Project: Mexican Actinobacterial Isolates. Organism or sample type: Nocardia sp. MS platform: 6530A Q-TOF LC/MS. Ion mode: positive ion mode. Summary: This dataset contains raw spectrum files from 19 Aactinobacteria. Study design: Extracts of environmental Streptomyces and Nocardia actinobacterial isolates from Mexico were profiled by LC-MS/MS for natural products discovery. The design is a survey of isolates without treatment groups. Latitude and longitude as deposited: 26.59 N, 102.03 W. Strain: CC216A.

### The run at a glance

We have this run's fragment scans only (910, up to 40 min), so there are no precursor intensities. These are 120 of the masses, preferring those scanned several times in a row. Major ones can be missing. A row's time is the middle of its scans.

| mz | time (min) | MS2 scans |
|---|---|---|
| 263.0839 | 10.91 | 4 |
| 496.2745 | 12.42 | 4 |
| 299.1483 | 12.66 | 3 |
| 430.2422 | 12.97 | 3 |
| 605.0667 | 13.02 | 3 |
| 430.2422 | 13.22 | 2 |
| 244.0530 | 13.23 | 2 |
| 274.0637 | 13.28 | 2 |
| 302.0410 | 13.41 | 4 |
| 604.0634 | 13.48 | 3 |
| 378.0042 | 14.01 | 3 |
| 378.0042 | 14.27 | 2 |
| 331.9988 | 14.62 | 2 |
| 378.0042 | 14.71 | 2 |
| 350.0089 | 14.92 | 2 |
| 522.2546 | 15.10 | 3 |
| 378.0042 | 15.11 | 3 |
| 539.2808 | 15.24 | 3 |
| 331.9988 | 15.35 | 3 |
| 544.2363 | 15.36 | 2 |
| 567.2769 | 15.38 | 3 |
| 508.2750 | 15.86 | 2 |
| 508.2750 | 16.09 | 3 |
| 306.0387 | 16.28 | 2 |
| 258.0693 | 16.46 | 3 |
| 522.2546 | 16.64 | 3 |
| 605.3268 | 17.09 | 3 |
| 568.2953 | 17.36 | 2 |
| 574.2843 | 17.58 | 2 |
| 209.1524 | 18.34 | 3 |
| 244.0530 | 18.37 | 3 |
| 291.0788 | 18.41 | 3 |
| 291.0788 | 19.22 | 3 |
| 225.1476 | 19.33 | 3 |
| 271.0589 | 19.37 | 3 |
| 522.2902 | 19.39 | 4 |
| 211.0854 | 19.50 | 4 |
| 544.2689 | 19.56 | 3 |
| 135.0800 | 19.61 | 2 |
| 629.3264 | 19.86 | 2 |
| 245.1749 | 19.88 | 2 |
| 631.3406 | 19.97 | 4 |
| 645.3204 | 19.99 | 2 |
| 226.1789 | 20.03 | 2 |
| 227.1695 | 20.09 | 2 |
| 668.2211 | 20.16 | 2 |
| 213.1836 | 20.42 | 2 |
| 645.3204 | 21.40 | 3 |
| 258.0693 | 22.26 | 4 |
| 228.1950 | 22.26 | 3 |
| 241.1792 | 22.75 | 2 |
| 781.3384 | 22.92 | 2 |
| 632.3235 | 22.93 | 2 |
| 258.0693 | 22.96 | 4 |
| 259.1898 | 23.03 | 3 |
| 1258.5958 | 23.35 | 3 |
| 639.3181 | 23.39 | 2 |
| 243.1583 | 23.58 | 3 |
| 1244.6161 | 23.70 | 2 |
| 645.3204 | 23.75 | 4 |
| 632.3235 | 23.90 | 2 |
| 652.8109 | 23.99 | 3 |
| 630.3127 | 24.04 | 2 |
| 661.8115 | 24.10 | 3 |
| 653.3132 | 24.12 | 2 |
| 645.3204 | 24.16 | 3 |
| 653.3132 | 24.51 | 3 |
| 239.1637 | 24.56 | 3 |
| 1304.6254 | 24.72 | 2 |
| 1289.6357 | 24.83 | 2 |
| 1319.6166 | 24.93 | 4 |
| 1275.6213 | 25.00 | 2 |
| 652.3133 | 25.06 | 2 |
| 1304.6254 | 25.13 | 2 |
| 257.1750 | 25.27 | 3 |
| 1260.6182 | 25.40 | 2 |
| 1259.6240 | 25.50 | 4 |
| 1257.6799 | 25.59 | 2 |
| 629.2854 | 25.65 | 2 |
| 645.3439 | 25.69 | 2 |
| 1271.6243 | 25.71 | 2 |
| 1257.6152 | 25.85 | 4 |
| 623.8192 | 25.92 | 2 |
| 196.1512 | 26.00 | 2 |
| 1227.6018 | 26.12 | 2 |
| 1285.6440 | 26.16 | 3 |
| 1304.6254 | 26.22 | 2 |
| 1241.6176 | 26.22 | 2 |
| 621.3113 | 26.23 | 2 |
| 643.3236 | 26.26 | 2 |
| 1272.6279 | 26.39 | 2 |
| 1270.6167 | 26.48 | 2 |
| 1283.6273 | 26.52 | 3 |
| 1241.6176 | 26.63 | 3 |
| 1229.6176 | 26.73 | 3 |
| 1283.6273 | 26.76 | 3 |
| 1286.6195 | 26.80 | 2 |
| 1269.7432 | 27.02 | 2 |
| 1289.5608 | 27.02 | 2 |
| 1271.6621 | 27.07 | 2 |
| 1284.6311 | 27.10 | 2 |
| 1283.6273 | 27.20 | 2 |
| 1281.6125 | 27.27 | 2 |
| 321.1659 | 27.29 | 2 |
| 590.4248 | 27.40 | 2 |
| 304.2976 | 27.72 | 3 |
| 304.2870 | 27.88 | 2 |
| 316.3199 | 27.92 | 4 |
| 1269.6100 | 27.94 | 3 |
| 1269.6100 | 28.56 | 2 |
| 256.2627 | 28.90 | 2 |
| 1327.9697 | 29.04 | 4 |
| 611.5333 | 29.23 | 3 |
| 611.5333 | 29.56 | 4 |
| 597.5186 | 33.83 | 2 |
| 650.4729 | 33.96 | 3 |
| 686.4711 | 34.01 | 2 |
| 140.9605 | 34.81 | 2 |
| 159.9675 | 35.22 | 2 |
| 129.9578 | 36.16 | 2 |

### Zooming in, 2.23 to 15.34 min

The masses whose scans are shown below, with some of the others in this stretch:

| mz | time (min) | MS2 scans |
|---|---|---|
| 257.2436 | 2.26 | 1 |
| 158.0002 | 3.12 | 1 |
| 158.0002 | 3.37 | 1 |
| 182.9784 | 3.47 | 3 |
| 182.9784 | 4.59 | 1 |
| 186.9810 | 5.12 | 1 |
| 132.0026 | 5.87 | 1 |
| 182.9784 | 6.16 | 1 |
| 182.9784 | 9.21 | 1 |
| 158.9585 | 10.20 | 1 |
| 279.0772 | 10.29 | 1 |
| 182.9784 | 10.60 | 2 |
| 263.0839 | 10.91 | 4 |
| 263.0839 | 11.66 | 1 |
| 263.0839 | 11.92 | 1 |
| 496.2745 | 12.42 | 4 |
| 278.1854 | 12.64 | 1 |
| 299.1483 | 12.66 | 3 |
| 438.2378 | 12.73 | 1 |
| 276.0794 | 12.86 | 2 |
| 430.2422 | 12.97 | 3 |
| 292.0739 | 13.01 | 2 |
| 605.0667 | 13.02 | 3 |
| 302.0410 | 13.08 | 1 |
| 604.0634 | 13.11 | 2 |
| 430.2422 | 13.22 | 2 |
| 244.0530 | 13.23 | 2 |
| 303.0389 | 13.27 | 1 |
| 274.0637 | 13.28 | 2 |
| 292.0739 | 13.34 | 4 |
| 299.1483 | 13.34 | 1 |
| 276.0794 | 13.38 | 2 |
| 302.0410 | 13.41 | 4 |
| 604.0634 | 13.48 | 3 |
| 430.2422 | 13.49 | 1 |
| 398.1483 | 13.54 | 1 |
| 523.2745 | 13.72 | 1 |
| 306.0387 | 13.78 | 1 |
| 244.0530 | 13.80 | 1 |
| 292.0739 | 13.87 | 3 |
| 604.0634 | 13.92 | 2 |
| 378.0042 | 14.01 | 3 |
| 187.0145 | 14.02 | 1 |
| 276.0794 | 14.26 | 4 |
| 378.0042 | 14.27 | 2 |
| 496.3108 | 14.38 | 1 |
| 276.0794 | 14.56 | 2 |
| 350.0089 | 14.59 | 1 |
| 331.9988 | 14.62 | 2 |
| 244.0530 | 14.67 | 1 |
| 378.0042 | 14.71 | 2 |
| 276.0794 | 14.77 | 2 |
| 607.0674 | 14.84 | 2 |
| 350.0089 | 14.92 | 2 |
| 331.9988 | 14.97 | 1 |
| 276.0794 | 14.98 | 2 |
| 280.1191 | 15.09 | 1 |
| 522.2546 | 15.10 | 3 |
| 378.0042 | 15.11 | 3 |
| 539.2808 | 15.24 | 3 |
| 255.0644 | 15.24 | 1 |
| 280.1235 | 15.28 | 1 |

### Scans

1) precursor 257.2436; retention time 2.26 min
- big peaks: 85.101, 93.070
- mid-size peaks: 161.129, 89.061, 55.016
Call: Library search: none. No formula scored well. Fragments with one fitting formula: 55.016 C3H3O+.

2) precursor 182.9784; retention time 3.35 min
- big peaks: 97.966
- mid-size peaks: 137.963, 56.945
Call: Reads as inorganic or metal-containing ion. A better scan would help confirm this. Confidence 0.74.

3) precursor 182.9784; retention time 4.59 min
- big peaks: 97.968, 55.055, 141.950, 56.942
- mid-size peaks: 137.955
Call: Ion formula probably C4H7O4S2+. Confidence 0.60.
Peaks:
55.055 C4H7+ (O4S2 lost)

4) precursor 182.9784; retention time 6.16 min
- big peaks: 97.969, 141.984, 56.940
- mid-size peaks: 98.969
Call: Reads as inorganic or metal-containing ion. A better scan would help confirm this. Confidence 0.75.

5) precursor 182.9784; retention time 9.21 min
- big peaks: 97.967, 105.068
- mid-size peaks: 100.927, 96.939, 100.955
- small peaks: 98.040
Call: Reads as inorganic or metal-containing ion. A better scan would help confirm this. Confidence 0.71.

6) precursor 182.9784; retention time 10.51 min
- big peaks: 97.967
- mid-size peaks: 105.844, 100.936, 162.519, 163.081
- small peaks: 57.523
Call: Reads as inorganic or metal-containing ion. A better scan would help confirm this. Confidence 0.75.

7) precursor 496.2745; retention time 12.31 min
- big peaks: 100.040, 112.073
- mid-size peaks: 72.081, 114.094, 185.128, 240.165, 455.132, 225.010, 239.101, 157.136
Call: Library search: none. No formula scored well. Fragments with one fitting formula: 100.040 C4H6NO2+, 72.081 C4H10N+.

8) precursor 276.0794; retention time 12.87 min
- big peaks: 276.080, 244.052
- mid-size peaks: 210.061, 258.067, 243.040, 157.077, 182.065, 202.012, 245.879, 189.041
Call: Likely Collismycin A, COc1cc(-c2ccccn2)nc(C=NO)c1SC or a close isomer (C13H13N3O2S, [M+H]+). Confidence 0.81.
Ranked candidates for C13H13N3O2S [M+H]+:
Collismycin A, COc1cc(-c2ccccn2)nc(C=NO)c1SC: 0.29
something else: 0.71
Peaks:
157.077 C10H9N2+ (C3H5NO2S lost)
182.065 C9H12NOS+ (C4H2N2O lost)
244.052 C12H10N3OS+ (CH4O lost)
258.067 C13H12N3OS+ (H2O lost)
276.080 precursor

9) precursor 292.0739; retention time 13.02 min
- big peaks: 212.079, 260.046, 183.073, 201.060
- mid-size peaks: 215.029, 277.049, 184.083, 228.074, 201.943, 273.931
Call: Ion formula C13H14N3O3S+; adduct and structure open.

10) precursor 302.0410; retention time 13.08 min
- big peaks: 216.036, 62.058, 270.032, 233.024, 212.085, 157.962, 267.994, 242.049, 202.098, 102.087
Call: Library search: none. Tentative formulas, best first: C8H11F3N3O4S+, score 0.15. Fragments with one fitting formula: 62.058 C2H8NO+.

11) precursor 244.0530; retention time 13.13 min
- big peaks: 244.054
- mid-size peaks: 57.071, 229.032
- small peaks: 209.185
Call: Ion formula probably C12H10N3OS+. Possibly formed in the source.

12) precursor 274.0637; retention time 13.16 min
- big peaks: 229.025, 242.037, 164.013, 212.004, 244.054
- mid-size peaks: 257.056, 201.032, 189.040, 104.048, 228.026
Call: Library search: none. No formula scored well. Losses from the precursor: CH2O to 244.054, CH4O to 242.037.

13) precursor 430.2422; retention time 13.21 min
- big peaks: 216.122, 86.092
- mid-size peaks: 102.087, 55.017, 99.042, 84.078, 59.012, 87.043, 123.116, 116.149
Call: [M+H]+ of C21H35NO8, probably COC(=O)CCC(=O)OCCN1C(C)(C)CC(OC(=O)CCC(=O)OC)CC1(C)C. A better scan would help confirm this. Confidence 0.73.
Ranked candidates for C21H35NO8 [M+H]+:
COC(=O)CCC(=O)OCCN1C(C)(C)CC(OC(=O)CCC(=O)OC)CC1(C)C: 0.73
something else: 0.27
Peaks:
55.017 C3H3O+
59.012 C2H3O2+
87.043 C4H7O2+ (piece *CCC(=O)OC)
99.042 C5H7O2+
123.116 C9H15+
216.122 C10H18NO4+

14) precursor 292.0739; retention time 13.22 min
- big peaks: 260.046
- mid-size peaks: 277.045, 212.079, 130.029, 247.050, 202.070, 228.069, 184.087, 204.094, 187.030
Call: [M+H]+ of C13H13N3O3S; best candidate, uncertain: Pyrisulfoxin A, COc1cc(-c2ccccn2)nc(C=NO)c1[S+](C)[O-]. A better scan would help confirm this. Confidence 0.59.
Ranked candidates for C13H13N3O3S [M+H]+:
Pyrisulfoxin A, COc1cc(-c2ccccn2)nc(C=NO)c1[S+](C)[O-]: 0.59
COSc1c(OC)cc(-c2ccccn2)nc1C=NO: 0.04
something else: 0.37
Peaks:
184.087 C11H10N3+ (C2H4O3S lost)
202.070 C12H12NS+ (CH2N2O3 lost)
212.079 C12H10N3O+ (CH4O2S lost)
260.046 C12H10N3O2S+ (CH4O lost)

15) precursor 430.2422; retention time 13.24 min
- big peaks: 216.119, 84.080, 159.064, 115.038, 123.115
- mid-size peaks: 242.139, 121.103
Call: Ion formula C21H36NO8+; adduct and structure open. Confidence 0.99.
Peaks:
84.080 C5H10N+
115.038 C5H7O3+
121.103 C9H13+
123.115 C9H15+
159.064 C7H11O4+
242.139 C12H20NO4+ (C9H16O4 lost)

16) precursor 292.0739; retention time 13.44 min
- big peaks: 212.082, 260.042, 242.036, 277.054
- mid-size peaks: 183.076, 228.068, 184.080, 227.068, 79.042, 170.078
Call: Tentatively Pyrisulfoxin A, COc1cc(-c2ccccn2)nc(C=NO)c1[S+](C)[O-] or a related isomer (C13H13N3O3S, [M+H]+). Confidence 0.52.
Ranked candidates for C13H13N3O3S [M+H]+:
Pyrisulfoxin A, COc1cc(-c2ccccn2)nc(C=NO)c1[S+](C)[O-]: 0.41
COSc1c(OC)cc(-c2ccccn2)nc1C=NO: 0.05
something else: 0.54
Peaks:
183.076 C8H11N2O3+ (C5H3NS lost)
212.082 C12H10N3O+ (CH4O2S lost)
242.036 C12H8N3OS+

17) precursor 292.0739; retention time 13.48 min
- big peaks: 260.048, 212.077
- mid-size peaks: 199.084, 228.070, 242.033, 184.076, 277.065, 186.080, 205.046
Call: Tentatively Pyrisulfoxin A, COc1cc(-c2ccccn2)nc(C=NO)c1[S+](C)[O-] or a related isomer (C13H13N3O3S, [M+H]+). Confidence 0.52.
Ranked candidates for C13H13N3O3S [M+H]+:
Pyrisulfoxin A, COc1cc(-c2ccccn2)nc(C=NO)c1[S+](C)[O-]: 0.40
COSc1c(OC)cc(-c2ccccn2)nc1C=NO: 0.05
something else: 0.55
Peaks:
184.076 C12H10NO+ (CH4N2O2S lost)
199.084 C12H11N2O+ (CH3NO2S lost)
260.048 C12H10N3O2S+ (CH4O lost)

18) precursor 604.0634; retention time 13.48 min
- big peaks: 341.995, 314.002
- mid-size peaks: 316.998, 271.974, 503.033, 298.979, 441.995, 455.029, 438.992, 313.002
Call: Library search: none. Tentative formulas, best first: C18H22NO22+, score 0.12.

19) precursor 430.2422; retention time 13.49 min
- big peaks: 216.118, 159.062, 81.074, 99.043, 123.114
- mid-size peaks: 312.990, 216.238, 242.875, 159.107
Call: Ion formula probably C21H36NO8+. A better scan would help confirm this. Much of the strong signal is not assigned to this ion.

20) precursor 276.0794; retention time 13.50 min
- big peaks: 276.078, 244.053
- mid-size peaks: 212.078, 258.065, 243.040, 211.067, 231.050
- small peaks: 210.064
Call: Tentative: Collismycin A (C13H13N3O2S, [M+H]+), COc1cc(-c2ccccn2)nc(C=NO)c1SC, or a close isomer. Class: Pyridines and derivatives.
Peaks:
210.064 C12H8N3O+
244.053 C12H10N3OS+ (CH4O lost)
276.078 precursor

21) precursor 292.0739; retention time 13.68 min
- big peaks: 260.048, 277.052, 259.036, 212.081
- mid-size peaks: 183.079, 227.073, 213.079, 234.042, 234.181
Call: [M+H]+ of C13H13N3O3S; best candidate, uncertain: Pyrisulfoxin A, COc1cc(-c2ccccn2)nc(C=NO)c1[S+](C)[O-]. A better scan would help confirm this. Confidence 0.55.
Ranked candidates for C13H13N3O3S [M+H]+:
Pyrisulfoxin A, COc1cc(-c2ccccn2)nc(C=NO)c1[S+](C)[O-]: 0.55
COSc1c(OC)cc(-c2ccccn2)nc1C=NO: 0.04
something else: 0.41
Peaks:
212.081 C12H10N3O+ (CH4O2S lost)
260.048 C12H10N3O2S+ (CH4O lost)

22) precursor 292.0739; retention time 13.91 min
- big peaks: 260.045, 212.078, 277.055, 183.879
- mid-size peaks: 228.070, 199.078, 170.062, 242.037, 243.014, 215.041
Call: Ion formula C13H14N3O3S+; adduct and structure open. A better scan would help confirm this. Much of the strong signal is not assigned to this ion.

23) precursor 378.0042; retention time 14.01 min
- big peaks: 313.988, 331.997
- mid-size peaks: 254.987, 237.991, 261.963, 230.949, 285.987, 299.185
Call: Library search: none. Tentative formulas, best first: C14H8N3O8S+, score 0.40. Losses from the precursor: CH2O2 to 331.997, CH2O2 + H2O to 313.988.

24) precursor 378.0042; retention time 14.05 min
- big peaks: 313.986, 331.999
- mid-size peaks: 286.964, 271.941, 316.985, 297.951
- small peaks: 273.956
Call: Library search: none. Tentative formulas, best first: C16H10Cl2N3O4+, score 0.18; C13H13ClNO8S+, score 0.10. Losses from the precursor: CH2O2 to 331.999, CH2O2 + H2O to 313.986.

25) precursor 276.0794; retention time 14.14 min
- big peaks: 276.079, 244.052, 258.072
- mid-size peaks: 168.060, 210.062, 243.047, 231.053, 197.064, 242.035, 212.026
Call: Formula C13H13N3O2S, ion [M+H]+. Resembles Collismycin A (COc1cc(-c2ccccn2)nc(C=NO)c1SC) but not peak for peak; possibly an isomer. Belongs to Pyridines and derivatives.
Peaks:
242.035 C12H8N3OS+
244.052 C12H10N3OS+ (CH4O lost)
258.072 C13H12N3OS+ (H2O lost)
276.079 precursor

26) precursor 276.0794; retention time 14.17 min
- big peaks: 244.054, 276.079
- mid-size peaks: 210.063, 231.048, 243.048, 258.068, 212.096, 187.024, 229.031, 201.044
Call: [M+H]+ of C13H13N3O2S; best candidate, uncertain: Collismycin A, COc1cc(-c2ccccn2)nc(C=NO)c1SC. Confidence 0.66. Class: Pyridines and derivatives. A better scan would help confirm this.
Ranked candidates for C13H13N3O2S [M+H]+:
Collismycin A, COc1cc(-c2ccccn2)nc(C=NO)c1SC: 0.66
something else: 0.34
Peaks:
210.063 C12H8N3O+
244.054 C12H10N3OS+ (CH4O lost)
258.068 C13H12N3OS+ (H2O lost)
276.079 precursor

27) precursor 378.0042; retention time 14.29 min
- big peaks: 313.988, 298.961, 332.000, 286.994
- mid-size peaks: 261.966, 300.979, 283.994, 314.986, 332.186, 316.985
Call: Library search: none. Tentative formulas, best first: C14H8N3O8S+, score 0.46. Losses from the precursor: CH2O2 to 332.000, CH2O2 + H2O to 313.988.

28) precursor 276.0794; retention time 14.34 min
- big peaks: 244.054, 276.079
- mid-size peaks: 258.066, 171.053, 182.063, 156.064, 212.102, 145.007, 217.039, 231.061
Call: [M+H]+ of C13H13N3O2S, probably Collismycin A, COc1cc(-c2ccccn2)nc(C=NO)c1SC. Confidence 0.81.
Ranked candidates for C13H13N3O2S [M+H]+:
Collismycin A, COc1cc(-c2ccccn2)nc(C=NO)c1SC: 0.81
something else: 0.19
Peaks:
145.007 C4H5N2O2S+ (C9H9N lost)
171.053 C10H7N2O+ (C3H7NOS lost)
182.063 C9H12NOS+ (C4H2N2O lost)
231.061 C12H11N2OS+ (CH3NO lost)
244.054 C12H10N3OS+ (CH4O lost)
258.066 C13H12N3OS+ (H2O lost)
276.079 precursor

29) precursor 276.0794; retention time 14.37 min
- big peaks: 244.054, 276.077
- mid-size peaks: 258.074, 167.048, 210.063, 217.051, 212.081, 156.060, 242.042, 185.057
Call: C13H13N3O2S, [M+H]+: Collismycin A or an isomer (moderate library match). COc1cc(-c2ccccn2)nc(C=NO)c1SC. Belongs to Pyridines and derivatives.
Peaks:
212.081 C12H10N3O+ (CH4OS lost)
244.054 C12H10N3OS+ (CH4O lost)
276.077 precursor

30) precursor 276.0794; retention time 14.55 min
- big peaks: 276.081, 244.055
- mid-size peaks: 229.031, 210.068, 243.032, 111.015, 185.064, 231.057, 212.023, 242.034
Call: [M+H]+ of C13H13N3O2S, probably Collismycin A, COc1cc(-c2ccccn2)nc(C=NO)c1SC. Confidence 0.83.
Ranked candidates for C13H13N3O2S [M+H]+:
Collismycin A, COc1cc(-c2ccccn2)nc(C=NO)c1SC: 0.83
something else: 0.17
Peaks:
231.057 C12H11N2OS+ (CH3NO lost)
244.055 C12H10N3OS+ (CH4O lost)
276.081 precursor

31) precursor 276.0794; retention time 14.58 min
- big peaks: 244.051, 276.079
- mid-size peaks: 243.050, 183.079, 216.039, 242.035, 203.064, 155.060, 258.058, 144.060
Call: Ion formula probably C13H14N3O2S+. Much of the strong signal is not assigned to this ion.

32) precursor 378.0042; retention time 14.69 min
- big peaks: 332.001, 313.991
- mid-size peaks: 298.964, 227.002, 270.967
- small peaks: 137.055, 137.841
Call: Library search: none. Tentative formulas, best first: C16H10Cl2N3O4+, score 0.14. Losses from the precursor: CH2O2 to 332.001.

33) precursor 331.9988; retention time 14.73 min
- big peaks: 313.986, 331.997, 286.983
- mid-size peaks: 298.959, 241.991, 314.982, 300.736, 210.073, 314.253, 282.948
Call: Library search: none. Tentative formulas, best first: C14H9F2KNO2S+, score 0.50. Top candidate: [M+K]+ of C14H9F2NO2S. Under C14H9F2KNO2S+: fragment formulas: 313.986 C14H7F2KNOS+, 210.073 C14H9FN+. Losses from the precursor: H2O to 313.986.

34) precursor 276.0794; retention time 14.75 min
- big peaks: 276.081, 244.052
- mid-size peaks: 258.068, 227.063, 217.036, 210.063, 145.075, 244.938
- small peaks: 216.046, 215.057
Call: [M+H]+ of C13H13N3O2S, probably Collismycin A, COc1cc(-c2ccccn2)nc(C=NO)c1SC. Confidence 0.81.
Ranked candidates for C13H13N3O2S [M+H]+:
Collismycin A, COc1cc(-c2ccccn2)nc(C=NO)c1SC: 0.81
something else: 0.19
Peaks:
145.075 C9H9N2+ (C4H5NO2S lost)
216.046 C12H10NOS+ (CH4N2O lost)
244.052 C12H10N3OS+ (CH4O lost)
258.068 C13H12N3OS+ (H2O lost)
276.081 precursor

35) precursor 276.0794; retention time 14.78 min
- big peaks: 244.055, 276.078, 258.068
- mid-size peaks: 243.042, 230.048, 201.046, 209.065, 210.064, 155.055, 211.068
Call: [M+H]+ of C13H13N3O2S; best candidate, uncertain: Collismycin A, COc1cc(-c2ccccn2)nc(C=NO)c1SC. Confidence 0.68.
Ranked candidates for C13H13N3O2S [M+H]+:
Collismycin A, COc1cc(-c2ccccn2)nc(C=NO)c1SC: 0.68
something else: 0.32
Peaks:
201.046 C11H9N2S+ (C2H5NO2 lost)
209.065 C11H13O2S+ (C2HN3 lost)
210.064 C12H8N3O+
244.055 C12H10N3OS+ (CH4O lost)
258.068 C13H12N3OS+ (H2O lost)
276.078 precursor

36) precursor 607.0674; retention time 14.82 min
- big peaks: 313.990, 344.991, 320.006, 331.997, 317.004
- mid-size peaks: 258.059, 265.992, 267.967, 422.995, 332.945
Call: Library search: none. Tentative formulas, best first: C24H19N2O17+, score 0.10.

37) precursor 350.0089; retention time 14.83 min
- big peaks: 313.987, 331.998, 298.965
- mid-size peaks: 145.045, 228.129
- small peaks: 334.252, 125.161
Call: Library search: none. No formula scored well. Losses from the precursor: H2O to 331.998, 2 H2O to 313.987.

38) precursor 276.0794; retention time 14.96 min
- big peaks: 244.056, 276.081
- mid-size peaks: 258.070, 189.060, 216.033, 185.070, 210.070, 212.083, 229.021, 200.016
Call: C13H13N3O2S, [M+H]+: Collismycin A or an isomer (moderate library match). COc1cc(-c2ccccn2)nc(C=NO)c1SC. (Pyridines and derivatives).
Peaks:
210.070 C9H12N3OS+ (C4H2O lost)
244.056 C12H10N3OS+ (CH4O lost)
258.070 C13H12N3OS+ (H2O lost)
276.081 precursor

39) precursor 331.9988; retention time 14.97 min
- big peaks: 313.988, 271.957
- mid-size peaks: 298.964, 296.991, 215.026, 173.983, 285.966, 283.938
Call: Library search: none. Tentative formulas, best first: C8H9F2NO9P+, score 0.16. Losses from the precursor: H2O to 313.988.

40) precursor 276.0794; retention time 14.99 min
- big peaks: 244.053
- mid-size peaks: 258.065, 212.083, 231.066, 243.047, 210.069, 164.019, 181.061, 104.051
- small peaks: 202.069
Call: [M+H]+ of C13H13N3O2S. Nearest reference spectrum Collismycin A, COc1cc(-c2ccccn2)nc(C=NO)c1SC; the fit is partial, so an isomer is as likely.
Peaks:
210.069 C9H12N3OS+ (C4H2O lost)
244.053 C12H10N3OS+ (CH4O lost)

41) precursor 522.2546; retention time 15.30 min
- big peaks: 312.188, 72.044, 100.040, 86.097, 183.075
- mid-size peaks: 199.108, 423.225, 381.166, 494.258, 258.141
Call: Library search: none. No formula scored well. Losses from the precursor: CO to 494.258. Fragments with one fitting formula: 100.040 C4H6NO2+, 86.097 C5H12N+, 72.044 C3H6NO+. Often a marker: 86.097 (leucine or isoleucine immonium); isomers are possible.

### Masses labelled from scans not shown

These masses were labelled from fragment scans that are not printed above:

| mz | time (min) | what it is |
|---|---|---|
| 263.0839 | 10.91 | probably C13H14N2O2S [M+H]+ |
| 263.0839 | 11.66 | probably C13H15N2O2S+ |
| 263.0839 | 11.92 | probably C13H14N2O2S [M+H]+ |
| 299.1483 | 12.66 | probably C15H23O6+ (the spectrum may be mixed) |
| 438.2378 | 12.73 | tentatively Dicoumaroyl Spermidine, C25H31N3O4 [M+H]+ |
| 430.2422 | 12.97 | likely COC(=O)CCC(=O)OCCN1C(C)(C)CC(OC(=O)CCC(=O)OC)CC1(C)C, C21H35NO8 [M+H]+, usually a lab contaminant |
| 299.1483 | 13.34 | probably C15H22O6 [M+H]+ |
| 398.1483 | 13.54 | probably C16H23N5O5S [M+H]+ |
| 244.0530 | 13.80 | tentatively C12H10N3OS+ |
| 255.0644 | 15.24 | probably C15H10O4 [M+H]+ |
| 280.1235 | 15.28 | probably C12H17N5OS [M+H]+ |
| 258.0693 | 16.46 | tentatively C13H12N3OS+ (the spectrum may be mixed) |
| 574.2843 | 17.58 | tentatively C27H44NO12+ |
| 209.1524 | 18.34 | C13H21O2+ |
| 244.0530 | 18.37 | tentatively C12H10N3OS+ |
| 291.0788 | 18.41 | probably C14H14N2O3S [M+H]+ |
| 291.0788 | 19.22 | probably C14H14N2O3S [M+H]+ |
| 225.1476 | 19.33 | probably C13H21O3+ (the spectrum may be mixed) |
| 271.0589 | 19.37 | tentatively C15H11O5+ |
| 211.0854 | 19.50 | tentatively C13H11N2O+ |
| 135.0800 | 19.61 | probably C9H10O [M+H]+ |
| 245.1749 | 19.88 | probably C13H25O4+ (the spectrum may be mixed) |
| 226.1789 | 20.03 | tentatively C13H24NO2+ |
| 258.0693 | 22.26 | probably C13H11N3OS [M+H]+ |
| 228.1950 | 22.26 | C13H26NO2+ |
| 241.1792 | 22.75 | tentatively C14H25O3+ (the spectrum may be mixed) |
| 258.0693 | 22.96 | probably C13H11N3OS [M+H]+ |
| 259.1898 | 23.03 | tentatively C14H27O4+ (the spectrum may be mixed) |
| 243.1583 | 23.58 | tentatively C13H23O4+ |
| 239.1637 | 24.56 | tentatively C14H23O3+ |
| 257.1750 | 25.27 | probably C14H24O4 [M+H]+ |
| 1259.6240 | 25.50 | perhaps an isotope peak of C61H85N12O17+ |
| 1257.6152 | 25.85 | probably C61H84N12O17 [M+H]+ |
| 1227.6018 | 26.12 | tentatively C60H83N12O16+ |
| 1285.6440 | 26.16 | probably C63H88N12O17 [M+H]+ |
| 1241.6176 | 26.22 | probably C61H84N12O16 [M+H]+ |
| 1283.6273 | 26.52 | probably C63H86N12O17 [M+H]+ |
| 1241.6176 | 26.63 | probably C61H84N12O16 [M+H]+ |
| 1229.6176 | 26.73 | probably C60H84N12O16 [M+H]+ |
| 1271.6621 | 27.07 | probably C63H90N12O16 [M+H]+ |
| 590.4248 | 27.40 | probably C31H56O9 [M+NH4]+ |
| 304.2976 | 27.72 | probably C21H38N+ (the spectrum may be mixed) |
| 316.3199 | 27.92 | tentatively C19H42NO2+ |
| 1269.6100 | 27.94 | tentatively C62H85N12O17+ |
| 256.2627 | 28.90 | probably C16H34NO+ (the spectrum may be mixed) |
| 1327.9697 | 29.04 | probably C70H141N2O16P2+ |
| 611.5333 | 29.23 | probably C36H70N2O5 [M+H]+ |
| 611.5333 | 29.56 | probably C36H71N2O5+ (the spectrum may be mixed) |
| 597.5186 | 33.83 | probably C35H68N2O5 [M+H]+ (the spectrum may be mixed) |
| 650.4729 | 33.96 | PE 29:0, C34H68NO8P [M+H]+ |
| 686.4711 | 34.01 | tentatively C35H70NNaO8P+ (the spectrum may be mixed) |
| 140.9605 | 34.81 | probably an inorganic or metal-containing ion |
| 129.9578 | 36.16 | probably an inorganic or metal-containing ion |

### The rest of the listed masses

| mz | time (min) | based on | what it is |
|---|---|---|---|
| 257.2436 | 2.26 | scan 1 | unassigned |
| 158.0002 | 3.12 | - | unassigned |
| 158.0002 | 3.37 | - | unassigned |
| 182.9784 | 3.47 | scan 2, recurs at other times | probably an inorganic or metal-containing ion (perhaps background, or a peak's tail) |
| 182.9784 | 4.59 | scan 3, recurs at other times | tentatively C4H7O4S2+ (perhaps background, or a peak's tail) |
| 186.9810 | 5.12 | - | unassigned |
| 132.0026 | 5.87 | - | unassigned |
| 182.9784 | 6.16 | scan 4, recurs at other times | probably an inorganic or metal-containing ion (perhaps background, or a peak's tail) |
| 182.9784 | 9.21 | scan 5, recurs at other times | probably an inorganic or metal-containing ion (perhaps background, or a peak's tail) |
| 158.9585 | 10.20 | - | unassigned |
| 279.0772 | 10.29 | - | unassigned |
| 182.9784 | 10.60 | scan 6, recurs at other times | probably an inorganic or metal-containing ion (perhaps background, or a peak's tail) |
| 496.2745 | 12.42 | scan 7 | unassigned |
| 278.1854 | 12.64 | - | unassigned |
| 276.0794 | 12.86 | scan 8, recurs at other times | likely Collismycin A or an isomer, C13H13N3O2S [M+H]+ (perhaps background, or a peak's tail) |
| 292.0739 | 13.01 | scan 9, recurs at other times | probably C13H14N3O3S+ (perhaps background, or a peak's tail) |
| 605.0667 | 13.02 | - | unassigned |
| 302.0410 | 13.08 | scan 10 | unassigned |
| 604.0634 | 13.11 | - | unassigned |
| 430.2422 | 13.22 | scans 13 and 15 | likely COC(=O)CCC(=O)OCCN1C(C)(C)CC(OC(=O)CCC(=O)OC)CC1(C)C, C21H35NO8 [M+H]+, usually a lab contaminant |
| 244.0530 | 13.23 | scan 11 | tentatively C12H10N3OS+ |
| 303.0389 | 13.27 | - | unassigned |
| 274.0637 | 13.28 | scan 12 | unassigned |
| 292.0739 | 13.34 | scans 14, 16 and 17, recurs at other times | tentatively Pyrisulfoxin A, C13H13N3O3S [M+H]+ (perhaps background, or a peak's tail) |
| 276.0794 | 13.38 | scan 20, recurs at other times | tentatively Collismycin A or an isomer, C13H13N3O2S [M+H]+ (perhaps background, or a peak's tail) |
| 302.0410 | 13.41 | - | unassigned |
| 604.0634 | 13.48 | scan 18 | unassigned |
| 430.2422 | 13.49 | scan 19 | tentatively C21H36NO8+ (the spectrum may be mixed) |
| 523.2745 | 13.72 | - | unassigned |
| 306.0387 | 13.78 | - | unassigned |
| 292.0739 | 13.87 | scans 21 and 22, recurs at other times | tentatively Pyrisulfoxin A, C13H13N3O3S [M+H]+ (perhaps background, or a peak's tail) |
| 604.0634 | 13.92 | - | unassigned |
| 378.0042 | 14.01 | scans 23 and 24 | unassigned |
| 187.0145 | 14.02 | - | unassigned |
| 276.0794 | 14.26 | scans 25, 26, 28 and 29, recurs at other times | likely Collismycin A, C13H13N3O2S [M+H]+ (perhaps background, or a peak's tail) |
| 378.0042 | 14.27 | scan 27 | unassigned |
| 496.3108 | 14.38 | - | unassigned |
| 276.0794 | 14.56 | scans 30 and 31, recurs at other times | likely Collismycin A, C13H13N3O2S [M+H]+ (perhaps background, or a peak's tail) |
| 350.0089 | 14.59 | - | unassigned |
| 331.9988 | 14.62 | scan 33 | unassigned |
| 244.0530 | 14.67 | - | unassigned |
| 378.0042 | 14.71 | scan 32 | unassigned |
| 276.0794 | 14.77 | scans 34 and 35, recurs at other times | likely Collismycin A, C13H13N3O2S [M+H]+ (perhaps background, or a peak's tail) |
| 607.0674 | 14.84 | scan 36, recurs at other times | unassigned (perhaps background, or a peak's tail) |
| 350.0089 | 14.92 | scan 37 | unassigned |
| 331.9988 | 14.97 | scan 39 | unassigned |
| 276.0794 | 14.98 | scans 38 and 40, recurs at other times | tentatively Collismycin A or an isomer, C13H13N3O2S [M+H]+ (perhaps background, or a peak's tail) |
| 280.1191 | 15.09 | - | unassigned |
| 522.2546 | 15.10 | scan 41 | unassigned |
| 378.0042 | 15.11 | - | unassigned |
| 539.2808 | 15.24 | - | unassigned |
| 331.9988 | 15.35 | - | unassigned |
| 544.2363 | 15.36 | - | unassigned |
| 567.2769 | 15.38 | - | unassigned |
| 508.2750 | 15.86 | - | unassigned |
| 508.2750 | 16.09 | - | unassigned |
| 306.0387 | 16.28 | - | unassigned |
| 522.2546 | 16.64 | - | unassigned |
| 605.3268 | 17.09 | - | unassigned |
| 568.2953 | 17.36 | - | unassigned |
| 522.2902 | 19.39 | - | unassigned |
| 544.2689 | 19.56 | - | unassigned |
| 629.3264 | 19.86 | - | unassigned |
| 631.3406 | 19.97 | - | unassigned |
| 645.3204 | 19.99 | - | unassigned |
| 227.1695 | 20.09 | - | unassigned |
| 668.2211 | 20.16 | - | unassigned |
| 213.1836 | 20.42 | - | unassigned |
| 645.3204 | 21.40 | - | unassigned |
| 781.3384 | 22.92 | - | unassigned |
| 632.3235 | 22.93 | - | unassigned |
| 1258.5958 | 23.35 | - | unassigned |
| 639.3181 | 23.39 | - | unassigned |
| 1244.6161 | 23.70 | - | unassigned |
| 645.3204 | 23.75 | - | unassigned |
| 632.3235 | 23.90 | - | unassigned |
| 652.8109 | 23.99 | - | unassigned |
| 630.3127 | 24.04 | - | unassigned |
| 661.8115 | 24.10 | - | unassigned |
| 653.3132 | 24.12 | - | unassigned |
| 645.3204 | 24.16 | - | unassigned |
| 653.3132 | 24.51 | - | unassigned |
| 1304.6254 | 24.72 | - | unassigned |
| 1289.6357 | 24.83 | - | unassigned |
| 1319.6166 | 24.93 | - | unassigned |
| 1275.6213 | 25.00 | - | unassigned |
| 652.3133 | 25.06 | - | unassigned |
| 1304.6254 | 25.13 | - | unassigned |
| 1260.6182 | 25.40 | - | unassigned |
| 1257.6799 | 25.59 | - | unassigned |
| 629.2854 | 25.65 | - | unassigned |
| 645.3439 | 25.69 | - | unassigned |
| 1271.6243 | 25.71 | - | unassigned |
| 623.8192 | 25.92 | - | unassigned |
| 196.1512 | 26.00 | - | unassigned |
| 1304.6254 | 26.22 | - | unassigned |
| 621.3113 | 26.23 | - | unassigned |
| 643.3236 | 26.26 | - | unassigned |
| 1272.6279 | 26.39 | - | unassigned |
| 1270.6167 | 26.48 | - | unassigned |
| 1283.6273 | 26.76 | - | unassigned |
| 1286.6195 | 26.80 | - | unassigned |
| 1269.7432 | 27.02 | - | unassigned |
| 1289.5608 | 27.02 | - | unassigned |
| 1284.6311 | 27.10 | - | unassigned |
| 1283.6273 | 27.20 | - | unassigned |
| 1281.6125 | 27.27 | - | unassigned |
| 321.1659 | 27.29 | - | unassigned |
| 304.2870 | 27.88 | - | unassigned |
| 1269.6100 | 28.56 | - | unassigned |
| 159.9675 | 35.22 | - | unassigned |